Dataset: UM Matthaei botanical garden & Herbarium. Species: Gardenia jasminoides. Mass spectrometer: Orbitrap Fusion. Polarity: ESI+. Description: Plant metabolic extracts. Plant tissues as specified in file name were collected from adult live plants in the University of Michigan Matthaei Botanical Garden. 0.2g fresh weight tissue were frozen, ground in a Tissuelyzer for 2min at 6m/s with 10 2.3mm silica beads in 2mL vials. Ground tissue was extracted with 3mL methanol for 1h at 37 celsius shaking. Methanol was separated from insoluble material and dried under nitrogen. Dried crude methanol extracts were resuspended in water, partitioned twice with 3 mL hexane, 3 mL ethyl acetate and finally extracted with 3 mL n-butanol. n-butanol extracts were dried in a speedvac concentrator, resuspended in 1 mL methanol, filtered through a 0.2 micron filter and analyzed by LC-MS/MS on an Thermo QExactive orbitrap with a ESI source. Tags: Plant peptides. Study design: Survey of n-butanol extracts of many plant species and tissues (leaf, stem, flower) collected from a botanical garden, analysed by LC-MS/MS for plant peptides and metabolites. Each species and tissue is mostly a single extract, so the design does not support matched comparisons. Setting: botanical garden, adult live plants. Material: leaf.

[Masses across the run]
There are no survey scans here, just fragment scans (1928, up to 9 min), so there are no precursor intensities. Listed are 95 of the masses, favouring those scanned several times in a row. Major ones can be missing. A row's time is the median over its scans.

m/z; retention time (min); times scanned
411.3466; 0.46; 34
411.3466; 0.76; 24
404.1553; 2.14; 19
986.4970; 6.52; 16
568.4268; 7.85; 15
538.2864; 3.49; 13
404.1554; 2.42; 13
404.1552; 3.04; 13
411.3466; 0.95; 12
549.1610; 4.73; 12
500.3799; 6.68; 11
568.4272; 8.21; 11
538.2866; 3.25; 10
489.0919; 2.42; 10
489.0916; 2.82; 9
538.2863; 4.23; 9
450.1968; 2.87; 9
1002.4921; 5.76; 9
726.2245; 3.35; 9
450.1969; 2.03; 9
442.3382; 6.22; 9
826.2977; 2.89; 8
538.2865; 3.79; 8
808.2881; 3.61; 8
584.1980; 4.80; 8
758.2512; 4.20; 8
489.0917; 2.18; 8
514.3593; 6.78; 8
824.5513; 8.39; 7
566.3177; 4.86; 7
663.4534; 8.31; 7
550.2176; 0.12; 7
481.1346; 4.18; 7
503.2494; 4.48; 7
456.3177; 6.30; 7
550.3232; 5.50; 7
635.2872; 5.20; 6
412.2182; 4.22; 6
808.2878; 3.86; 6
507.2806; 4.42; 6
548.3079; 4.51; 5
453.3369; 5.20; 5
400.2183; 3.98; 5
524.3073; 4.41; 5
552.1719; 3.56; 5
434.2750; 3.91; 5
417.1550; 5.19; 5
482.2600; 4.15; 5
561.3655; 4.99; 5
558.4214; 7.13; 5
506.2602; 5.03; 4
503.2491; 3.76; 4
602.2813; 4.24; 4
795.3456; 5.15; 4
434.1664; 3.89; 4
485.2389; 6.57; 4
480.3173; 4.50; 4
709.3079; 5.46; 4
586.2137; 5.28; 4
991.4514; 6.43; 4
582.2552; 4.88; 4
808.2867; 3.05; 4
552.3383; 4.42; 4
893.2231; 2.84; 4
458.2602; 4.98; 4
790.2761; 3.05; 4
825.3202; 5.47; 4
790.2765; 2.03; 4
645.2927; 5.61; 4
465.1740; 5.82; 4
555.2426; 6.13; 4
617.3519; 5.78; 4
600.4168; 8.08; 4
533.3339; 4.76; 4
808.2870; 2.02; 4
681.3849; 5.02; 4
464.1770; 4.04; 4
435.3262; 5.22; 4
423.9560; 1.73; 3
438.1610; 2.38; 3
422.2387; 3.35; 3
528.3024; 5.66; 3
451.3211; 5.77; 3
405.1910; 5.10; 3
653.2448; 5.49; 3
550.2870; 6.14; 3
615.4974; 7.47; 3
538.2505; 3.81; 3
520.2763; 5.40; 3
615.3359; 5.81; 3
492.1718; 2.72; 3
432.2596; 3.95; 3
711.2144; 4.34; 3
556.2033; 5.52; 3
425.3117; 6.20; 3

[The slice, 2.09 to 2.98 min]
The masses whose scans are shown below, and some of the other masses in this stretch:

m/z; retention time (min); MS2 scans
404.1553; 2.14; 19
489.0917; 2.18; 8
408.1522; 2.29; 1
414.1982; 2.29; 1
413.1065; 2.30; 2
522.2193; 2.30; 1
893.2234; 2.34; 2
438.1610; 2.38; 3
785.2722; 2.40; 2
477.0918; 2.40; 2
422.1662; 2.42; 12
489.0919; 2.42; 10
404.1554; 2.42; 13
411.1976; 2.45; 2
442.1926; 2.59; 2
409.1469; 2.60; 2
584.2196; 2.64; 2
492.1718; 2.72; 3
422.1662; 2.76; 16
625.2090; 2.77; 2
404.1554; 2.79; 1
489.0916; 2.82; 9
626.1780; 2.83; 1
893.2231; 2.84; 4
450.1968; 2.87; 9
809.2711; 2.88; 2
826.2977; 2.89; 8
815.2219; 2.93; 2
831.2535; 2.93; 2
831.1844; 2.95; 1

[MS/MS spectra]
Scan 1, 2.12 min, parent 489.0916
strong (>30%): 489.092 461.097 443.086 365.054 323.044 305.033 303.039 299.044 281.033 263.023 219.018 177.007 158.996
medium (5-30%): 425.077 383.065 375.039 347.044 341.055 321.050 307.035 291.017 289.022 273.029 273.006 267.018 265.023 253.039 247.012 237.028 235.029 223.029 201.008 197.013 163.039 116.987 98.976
Likely metal adduct ion.

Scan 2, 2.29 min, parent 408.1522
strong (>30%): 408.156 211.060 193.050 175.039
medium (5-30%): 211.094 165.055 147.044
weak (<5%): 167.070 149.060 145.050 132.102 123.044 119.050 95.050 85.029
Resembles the [M+NH4]+ spectrum of Theviridoside (COC(=O)C1=COC(OC2OC(CO)C(O)C(O)C2O)C2C(CO)=CCC12O, m/z 422.1657); the precursor differs by -CH2. 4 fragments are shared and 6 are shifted. Ion C16H26NO11+, neutral C16H22O11. The formula is firmer than the structure.
Peak assignments:
  m/z 211.060 C10H11O5+
  m/z 193.050 C10H9O4+
  m/z 175.039 C10H7O3+
  m/z 165.055 C9H9O3+
  m/z 147.044 C9H7O2+
  m/z 119.050 C8H7O+
  m/z 95.050 C6H7O+

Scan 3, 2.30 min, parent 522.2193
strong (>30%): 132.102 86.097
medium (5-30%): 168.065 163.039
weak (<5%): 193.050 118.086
By mass alone: 168.065 C8H10NO3+, 132.102 C6H14NO2+, 86.097 C5H12N+.

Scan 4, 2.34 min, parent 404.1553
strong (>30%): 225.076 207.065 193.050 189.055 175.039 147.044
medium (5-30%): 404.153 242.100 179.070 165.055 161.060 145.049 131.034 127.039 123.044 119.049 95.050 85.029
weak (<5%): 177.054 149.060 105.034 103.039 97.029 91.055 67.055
Ion C17H26NO10+, likely [M+NH4]+ of C17H22O10; structure open. Likely class: Prenol lipids.
Ranked candidates for C17H22O10 [M+NH4]+:
  COC(=O)C1=COC(OC2OC(CO)C(O)C(O)C2O)C2C(C=O)=CCC12: 21%
  COC(=O)C1=COC(OC2OC(CO)C(O)C(O)C2O)C2C1C=CC21CO1 (in silico): 13%
  other: 66%
Peak assignments:
  m/z 404.153 C17H26NO10+ precursor
  m/z 225.076 C11H13O5+
  m/z 207.065 C11H11O4+
  m/z 193.050 C10H9O4+
  m/z 189.055 C11H9O3+
  m/z 179.070 C10H11O3+
  m/z 175.039 C10H7O3+
  m/z 165.055 C9H9O3+
  m/z 161.060 C10H9O2+
  m/z 147.044 C9H7O2+
  m/z 145.049 C6H9O4+
  m/z 131.034 C5H7O4+
  m/z 127.039 C6H7O3+
  m/z 123.044 C7H7O2+
  m/z 119.049 C8H7O+
  m/z 95.050 C6H7O+
  m/z 85.029 C4H5O2+

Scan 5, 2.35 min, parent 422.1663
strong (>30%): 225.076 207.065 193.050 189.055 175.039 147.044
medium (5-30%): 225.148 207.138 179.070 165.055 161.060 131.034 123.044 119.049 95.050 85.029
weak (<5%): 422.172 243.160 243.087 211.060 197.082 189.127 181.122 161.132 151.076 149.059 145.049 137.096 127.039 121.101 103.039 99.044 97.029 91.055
Putatively gardenoside (C17H24O11, [M+NH4]+): COC(=O)C1=COC(OC2OC(CO)C(O)C(O)C2O)C2C1C=CC2(O)CO Could also be Feretoside (COC(=O)C1=COC(OC2OC(CO)C(O)C(O)C2O)C2C(CO)=CC(O)C12).
Peak assignments:
  m/z 225.076 C11H13O5+
  m/z 207.065 C11H11O4+
  m/z 193.050 C10H9O4+
  m/z 189.055 C11H9O3+
  m/z 179.070 C10H11O3+
  m/z 175.039 C10H7O3+
  m/z 165.055 C9H9O3+
  m/z 161.060 C10H9O2+
  m/z 147.044 C9H7O2+
  m/z 145.049 C6H9O4+
  m/z 131.034 C5H7O4+
  m/z 123.044 C7H7O2+
  m/z 95.050 C6H7O+
  m/z 85.029 C4H5O2+

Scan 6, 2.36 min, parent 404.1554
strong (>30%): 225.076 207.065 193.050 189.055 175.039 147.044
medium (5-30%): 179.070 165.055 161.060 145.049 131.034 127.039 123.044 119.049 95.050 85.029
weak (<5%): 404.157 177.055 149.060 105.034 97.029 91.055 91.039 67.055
Ion C17H26NO10+, likely [M+NH4]+ of C17H22O10; structure open.
Ranked candidates for C17H22O10 [M+NH4]+:
  COC(=O)C1=COC(OC2OC(CO)C(O)C(O)C2O)C2C(C=O)=CCC12: 21%
  COC(=O)C1=COC(OC2OC(CO)C(O)C(O)C2O)C2C1C=CC21CO1 (in silico): 13%
  other: 66%
Peak assignments:
  m/z 404.157 C17H26NO10+ precursor
  m/z 225.076 C11H13O5+
  m/z 207.065 C11H11O4+
  m/z 193.050 C10H9O4+
  m/z 189.055 C11H9O3+
  m/z 179.070 C10H11O3+
  m/z 175.039 C10H7O3+
  m/z 165.055 C9H9O3+
  m/z 161.060 C10H9O2+
  m/z 149.060 C9H9O2+
  m/z 147.044 C9H7O2+
  m/z 145.049 C6H9O4+
  m/z 131.034 C5H7O4+
  m/z 127.039 C6H7O3+
  m/z 123.044 C7H7O2+
  m/z 119.049 C8H7O+
  m/z 97.029 C5H5O2+
  m/z 95.050 C6H7O+
  m/z 85.029 C4H5O2+

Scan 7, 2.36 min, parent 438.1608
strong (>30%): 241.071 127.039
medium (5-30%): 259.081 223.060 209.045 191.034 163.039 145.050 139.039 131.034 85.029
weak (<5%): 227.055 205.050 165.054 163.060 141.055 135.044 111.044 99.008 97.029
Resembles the [M+NH4]+ spectrum of Morroniside (COC(=O)C1=COC(OC2OC(CO)C(O)C(O)C2O)C2C(C)OC(O)CC12, m/z 424.1813); the precursor differs by +O -H2. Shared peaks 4, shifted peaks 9. That gives C17H24O12 ([M+NH4]+). The link is tentative.
Peak assignments:
  m/z 241.071 C11H13O6+
  m/z 223.060 C11H11O5+
  m/z 209.045 C10H9O5+
  m/z 205.050 C11H9O4+
  m/z 191.034 C10H7O4+
  m/z 165.054 C9H9O3+
  m/z 163.039 C9H7O3+
  m/z 141.055 C7H9O3+
  m/z 139.039 C7H7O3+
  m/z 131.034 C5H7O4+
  m/z 127.039 C6H7O3+

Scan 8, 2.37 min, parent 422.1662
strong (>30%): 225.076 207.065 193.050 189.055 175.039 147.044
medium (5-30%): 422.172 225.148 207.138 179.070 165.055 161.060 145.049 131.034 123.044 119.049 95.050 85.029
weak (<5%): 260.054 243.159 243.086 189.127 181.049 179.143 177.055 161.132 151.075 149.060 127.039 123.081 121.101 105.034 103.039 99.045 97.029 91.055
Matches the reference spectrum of gardenoside. Formula C17H24O11, ion [M+NH4]+, structure COC(=O)C1=COC(OC2OC(CO)C(O)C(O)C2O)C2C1C=CC2(O)CO. The isomer Feretoside (COC(=O)C1=COC(OC2OC(CO)C(O)C(O)C2O)C2C(CO)=CC(O)C12) fits about as well.
Peak assignments:
  m/z 225.076 C11H13O5+
  m/z 207.065 C11H11O4+
  m/z 193.050 C10H9O4+
  m/z 189.055 C11H9O3+
  m/z 179.070 C10H11O3+
  m/z 175.039 C10H7O3+
  m/z 165.055 C9H9O3+
  m/z 161.060 C10H9O2+
  m/z 147.044 C9H7O2+
  m/z 145.049 C6H9O4+
  m/z 131.034 C5H7O4+
  m/z 123.044 C7H7O2+
  m/z 95.050 C6H7O+
  m/z 85.029 C4H5O2+

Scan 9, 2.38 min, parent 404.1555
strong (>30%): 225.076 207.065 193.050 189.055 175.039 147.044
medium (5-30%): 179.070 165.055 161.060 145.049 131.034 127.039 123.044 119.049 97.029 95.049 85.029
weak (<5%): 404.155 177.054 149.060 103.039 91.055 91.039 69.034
Ion C17H26NO10+, likely [M+NH4]+ of C17H22O10; structure open. Likely class: Prenol lipids.
Ranked candidates for C17H22O10 [M+NH4]+:
  COC(=O)C1=COC(OC2OC(CO)C(O)C(O)C2O)C2C(C=O)=CCC12: 21%
  COC(=O)C1=COC(OC2OC(CO)C(O)C(O)C2O)C2C1C=CC21CO1 (in silico): 13%
  other: 66%
Peak assignments:
  m/z 404.155 C17H26NO10+ precursor
  m/z 225.076 C11H13O5+
  m/z 207.065 C11H11O4+
  m/z 193.050 C10H9O4+
  m/z 189.055 C11H9O3+
  m/z 179.070 C10H11O3+
  m/z 175.039 C10H7O3+
  m/z 165.055 C9H9O3+
  m/z 161.060 C10H9O2+
  m/z 149.060 C9H9O2+
  m/z 147.044 C9H7O2+
  m/z 145.049 C6H9O4+
  m/z 131.034 C5H7O4+
  m/z 127.039 C6H7O3+
  m/z 123.044 C7H7O2+
  m/z 119.049 C8H7O+
  m/z 97.029 C5H5O2+
  m/z 95.049 C6H7O+
  m/z 85.029 C4H5O2+

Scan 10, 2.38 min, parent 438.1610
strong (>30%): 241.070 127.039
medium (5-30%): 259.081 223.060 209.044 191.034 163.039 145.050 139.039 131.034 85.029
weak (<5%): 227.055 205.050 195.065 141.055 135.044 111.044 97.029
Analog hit: Morroniside | COC(=O)C1=COC(OC2OC(CO)C(O)C(O)C2O)C2C(C)OC(O)CC12 | [M+NH4]+ | delta +13.9793 | +O -H2. 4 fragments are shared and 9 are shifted. That gives C17H24O12 ([M+NH4]+). The formula is firmer than the structure.
Peak assignments:
  m/z 241.070 C11H13O6+
  m/z 223.060 C11H11O5+
  m/z 209.044 C10H9O5+
  m/z 205.050 C11H9O4+
  m/z 195.065 C10H11O4+
  m/z 191.034 C10H7O4+
  m/z 163.039 C9H7O3+
  m/z 141.055 C7H9O3+
  m/z 139.039 C7H7O3+
  m/z 131.034 C5H7O4+
  m/z 127.039 C6H7O3+

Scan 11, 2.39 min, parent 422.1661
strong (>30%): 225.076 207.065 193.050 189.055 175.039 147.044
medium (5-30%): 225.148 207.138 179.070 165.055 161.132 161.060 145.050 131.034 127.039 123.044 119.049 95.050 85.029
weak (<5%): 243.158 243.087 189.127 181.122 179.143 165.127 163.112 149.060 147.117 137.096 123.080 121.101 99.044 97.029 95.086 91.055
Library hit: gardenoside; C17H24O11; [M+NH4]+; COC(=O)C1=COC(OC2OC(CO)C(O)C(O)C2O)C2C1C=CC2(O)CO. Could also be Feretoside (COC(=O)C1=COC(OC2OC(CO)C(O)C(O)C2O)C2C(CO)=CC(O)C12).
Peak assignments:
  m/z 225.076 C11H13O5+
  m/z 207.065 C11H11O4+
  m/z 193.050 C10H9O4+
  m/z 189.055 C11H9O3+
  m/z 179.070 C10H11O3+
  m/z 175.039 C10H7O3+
  m/z 165.055 C9H9O3+
  m/z 161.060 C10H9O2+
  m/z 147.044 C9H7O2+
  m/z 145.050 C6H9O4+
  m/z 131.034 C5H7O4+
  m/z 123.044 C7H7O2+
  m/z 95.050 C6H7O+
  m/z 85.029 C4H5O2+

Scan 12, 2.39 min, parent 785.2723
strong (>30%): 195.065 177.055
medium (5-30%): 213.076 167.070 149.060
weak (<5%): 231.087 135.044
Tentative composition C32H49O22+.
Peak assignments:
  m/z 213.076 C10H13O5+
  m/z 195.065 C10H11O4+
  m/z 177.055 C10H9O3+
  m/z 167.070 C9H11O3+
  m/z 149.060 C9H9O2+

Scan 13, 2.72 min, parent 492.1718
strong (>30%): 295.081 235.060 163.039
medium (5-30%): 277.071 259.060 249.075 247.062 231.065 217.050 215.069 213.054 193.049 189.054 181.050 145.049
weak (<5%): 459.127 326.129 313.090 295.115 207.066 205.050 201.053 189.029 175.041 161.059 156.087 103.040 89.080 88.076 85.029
Ion C20H30NO13+, likely [M+NH4]+ of C20H26O13; structure open.
Peak assignments:
  m/z 295.081 C14H15O7+
  m/z 259.060 C14H11O5+
  m/z 249.075 C13H13O5+
  m/z 235.060 C12H11O5+
  m/z 231.065 C13H11O4+
  m/z 217.050 C12H9O4+
  m/z 213.054 C13H9O3+
  m/z 207.066 C11H11O4+
  m/z 205.050 C11H9O4+
  m/z 193.049 C10H9O4+
  m/z 189.054 C11H9O3+
  m/z 181.050 C9H9O4+
  m/z 163.039 C9H7O3+
  m/z 145.049 C6H9O4+
  m/z 85.029 C4H5O2+

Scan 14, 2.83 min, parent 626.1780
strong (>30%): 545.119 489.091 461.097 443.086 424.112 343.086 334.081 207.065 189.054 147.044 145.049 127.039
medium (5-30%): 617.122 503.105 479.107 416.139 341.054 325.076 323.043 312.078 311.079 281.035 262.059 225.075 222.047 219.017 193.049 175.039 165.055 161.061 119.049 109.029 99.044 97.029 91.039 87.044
By mass alone: 145.049 C6H9O4+, 127.039 C6H7O3+, 109.029 C6H5O2+, 99.044 C5H7O2+, 97.029 C5H5O2+, 91.039 C3H7O3+, 87.044 C4H7O2+.

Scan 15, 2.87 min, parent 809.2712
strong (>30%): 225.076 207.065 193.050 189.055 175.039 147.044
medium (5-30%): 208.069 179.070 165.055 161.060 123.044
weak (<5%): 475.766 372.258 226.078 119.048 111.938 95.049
Ion C34H49O22+, likely [2M+H]+ of C17H24O11; structure open. Another ion of the same compound would help confirm this.
Peak assignments:
  m/z 225.076 C11H13O5+
  m/z 207.065 C11H11O4+
  m/z 193.050 C10H9O4+
  m/z 189.055 C11H9O3+
  m/z 179.070 C10H11O3+
  m/z 175.039 C10H7O3+
  m/z 165.055 C9H9O3+
  m/z 161.060 C10H9O2+
  m/z 147.044 C9H7O2+
  m/z 123.044 C7H7O2+
  m/z 119.048 C8H7O+
  m/z 95.049 C6H7O+

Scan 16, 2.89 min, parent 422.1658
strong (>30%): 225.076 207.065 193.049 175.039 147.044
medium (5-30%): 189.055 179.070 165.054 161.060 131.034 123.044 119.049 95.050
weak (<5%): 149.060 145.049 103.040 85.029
C17H24O11, seen as [M+NH4]+. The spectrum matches gardenoside, COC(=O)C1=COC(OC2OC(CO)C(O)C(O)C2O)C2C1C=CC2(O)CO (MSI level 2). The isomer Feretoside (COC(=O)C1=COC(OC2OC(CO)C(O)C(O)C2O)C2C(CO)=CC(O)C12) fits about as well.
Peak assignments:
  m/z 225.076 C11H13O5+
  m/z 207.065 C11H11O4+
  m/z 193.049 C10H9O4+
  m/z 189.055 C11H9O3+
  m/z 179.070 C10H11O3+
  m/z 175.039 C10H7O3+
  m/z 165.054 C9H9O3+
  m/z 161.060 C10H9O2+
  m/z 147.044 C9H7O2+
  m/z 145.049 C6H9O4+
  m/z 131.034 C5H7O4+
  m/z 123.044 C7H7O2+
  m/z 95.050 C6H7O+
  m/z 85.029 C4H5O2+

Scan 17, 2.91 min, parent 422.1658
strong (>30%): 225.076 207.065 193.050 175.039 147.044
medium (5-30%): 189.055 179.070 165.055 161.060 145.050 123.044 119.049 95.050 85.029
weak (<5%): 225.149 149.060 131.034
Neutral formula C17H24O11 ([M+NH4]+); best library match gardenoside, SMILES COC(=O)C1=COC(OC2OC(CO)C(O)C(O)C2O)C2C1C=CC2(O)CO. Alternative with the same formula: Feretoside (COC(=O)C1=COC(OC2OC(CO)C(O)C(O)C2O)C2C(CO)=CC(O)C12).
Peak assignments:
  m/z 225.076 C11H13O5+
  m/z 207.065 C11H11O4+
  m/z 193.050 C10H9O4+
  m/z 189.055 C11H9O3+
  m/z 179.070 C10H11O3+
  m/z 175.039 C10H7O3+
  m/z 165.055 C9H9O3+
  m/z 161.060 C10H9O2+
  m/z 147.044 C9H7O2+
  m/z 145.050 C6H9O4+
  m/z 131.034 C5H7O4+
  m/z 123.044 C7H7O2+
  m/z 95.050 C6H7O+
  m/z 85.029 C4H5O2+

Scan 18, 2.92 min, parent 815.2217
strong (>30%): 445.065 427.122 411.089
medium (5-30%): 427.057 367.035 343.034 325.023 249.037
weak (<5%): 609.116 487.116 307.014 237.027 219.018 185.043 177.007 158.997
Ion C33H44NaO22+, likely [M+Na]+ of C33H44O22; structure open.
Peak assignments:
  m/z 411.089 C16H20NaO11+
  m/z 249.037 C10H10NaO6+

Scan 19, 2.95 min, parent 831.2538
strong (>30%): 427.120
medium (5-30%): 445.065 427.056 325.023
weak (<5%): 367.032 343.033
Elutes with scan 15, and the two masses fit one molecule, C17H24O11, as [2M+H]+ there and [2M+Na]+ here. [2M+Na]+ of C17H24O11; a weak lead is gardenoside, COC(=O)C1=COC(OC2OC(CO)C(O)C(O)C2O)C2C1C=CC2(O)CO or something close to it. Another ion of the same compound would help confirm this.
Peak assignments:
  m/z 427.120 C17H24NaO11+

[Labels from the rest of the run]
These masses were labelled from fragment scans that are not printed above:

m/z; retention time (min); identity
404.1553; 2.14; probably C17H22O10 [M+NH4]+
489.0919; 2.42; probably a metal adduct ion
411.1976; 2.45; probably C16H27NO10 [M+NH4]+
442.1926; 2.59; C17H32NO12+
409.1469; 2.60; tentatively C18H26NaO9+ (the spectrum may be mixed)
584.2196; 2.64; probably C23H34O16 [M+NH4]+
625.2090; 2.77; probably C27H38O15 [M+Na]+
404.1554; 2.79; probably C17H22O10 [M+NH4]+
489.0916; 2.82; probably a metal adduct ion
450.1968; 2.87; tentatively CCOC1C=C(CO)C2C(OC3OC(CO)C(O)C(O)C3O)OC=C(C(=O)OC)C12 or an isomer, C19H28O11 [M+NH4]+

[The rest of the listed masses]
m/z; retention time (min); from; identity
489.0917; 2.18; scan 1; probably a metal adduct ion
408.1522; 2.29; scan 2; probably C16H22O11 [M+NH4]+
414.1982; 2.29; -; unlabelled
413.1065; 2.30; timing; probably [M+Na]+ of the molecule that gives 408.1522 (C16H22O11)
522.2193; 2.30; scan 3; unlabelled
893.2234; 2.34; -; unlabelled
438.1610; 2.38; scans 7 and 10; probably C17H24O12 [M+NH4]+
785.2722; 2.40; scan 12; tentatively C32H49O22+
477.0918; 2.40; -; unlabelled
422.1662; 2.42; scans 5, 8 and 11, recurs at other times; putatively gardenoside or an isomer, C17H24O11 [M+NH4]+ (perhaps background, or a peak's tail)
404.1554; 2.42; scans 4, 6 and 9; probably C17H22O10 [M+NH4]+
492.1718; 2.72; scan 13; probably C20H26O13 [M+NH4]+
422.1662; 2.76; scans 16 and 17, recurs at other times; putatively gardenoside or an isomer, C17H24O11 [M+NH4]+ (perhaps background, or a peak's tail)
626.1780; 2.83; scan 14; unlabelled
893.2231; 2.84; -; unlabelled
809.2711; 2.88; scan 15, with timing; probably [2M+H]+ of the molecule that gives 831.2535 (tentatively gardenoside or an isomer)
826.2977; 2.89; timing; probably [2M+NH4]+ of the molecule that gives 831.2535 (tentatively gardenoside or an isomer)
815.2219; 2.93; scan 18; probably C33H44O22 [M+Na]+
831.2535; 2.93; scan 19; tentatively gardenoside or an isomer, C17H24O11 [2M+Na]+
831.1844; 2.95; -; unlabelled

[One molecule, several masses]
- At 2.29 min, 2 masses probably come from one molecule, C16H22O11: 408.1522 [M+NH4]+ and 413.1065 [M+Na]+.
- At 2.93 min, 3 masses probably come from one molecule, tentatively gardenoside or an isomer (C17H24O11): 831.2535 [2M+Na]+, 809.2711 [2M+H]+ and 826.2977 [2M+NH4]+.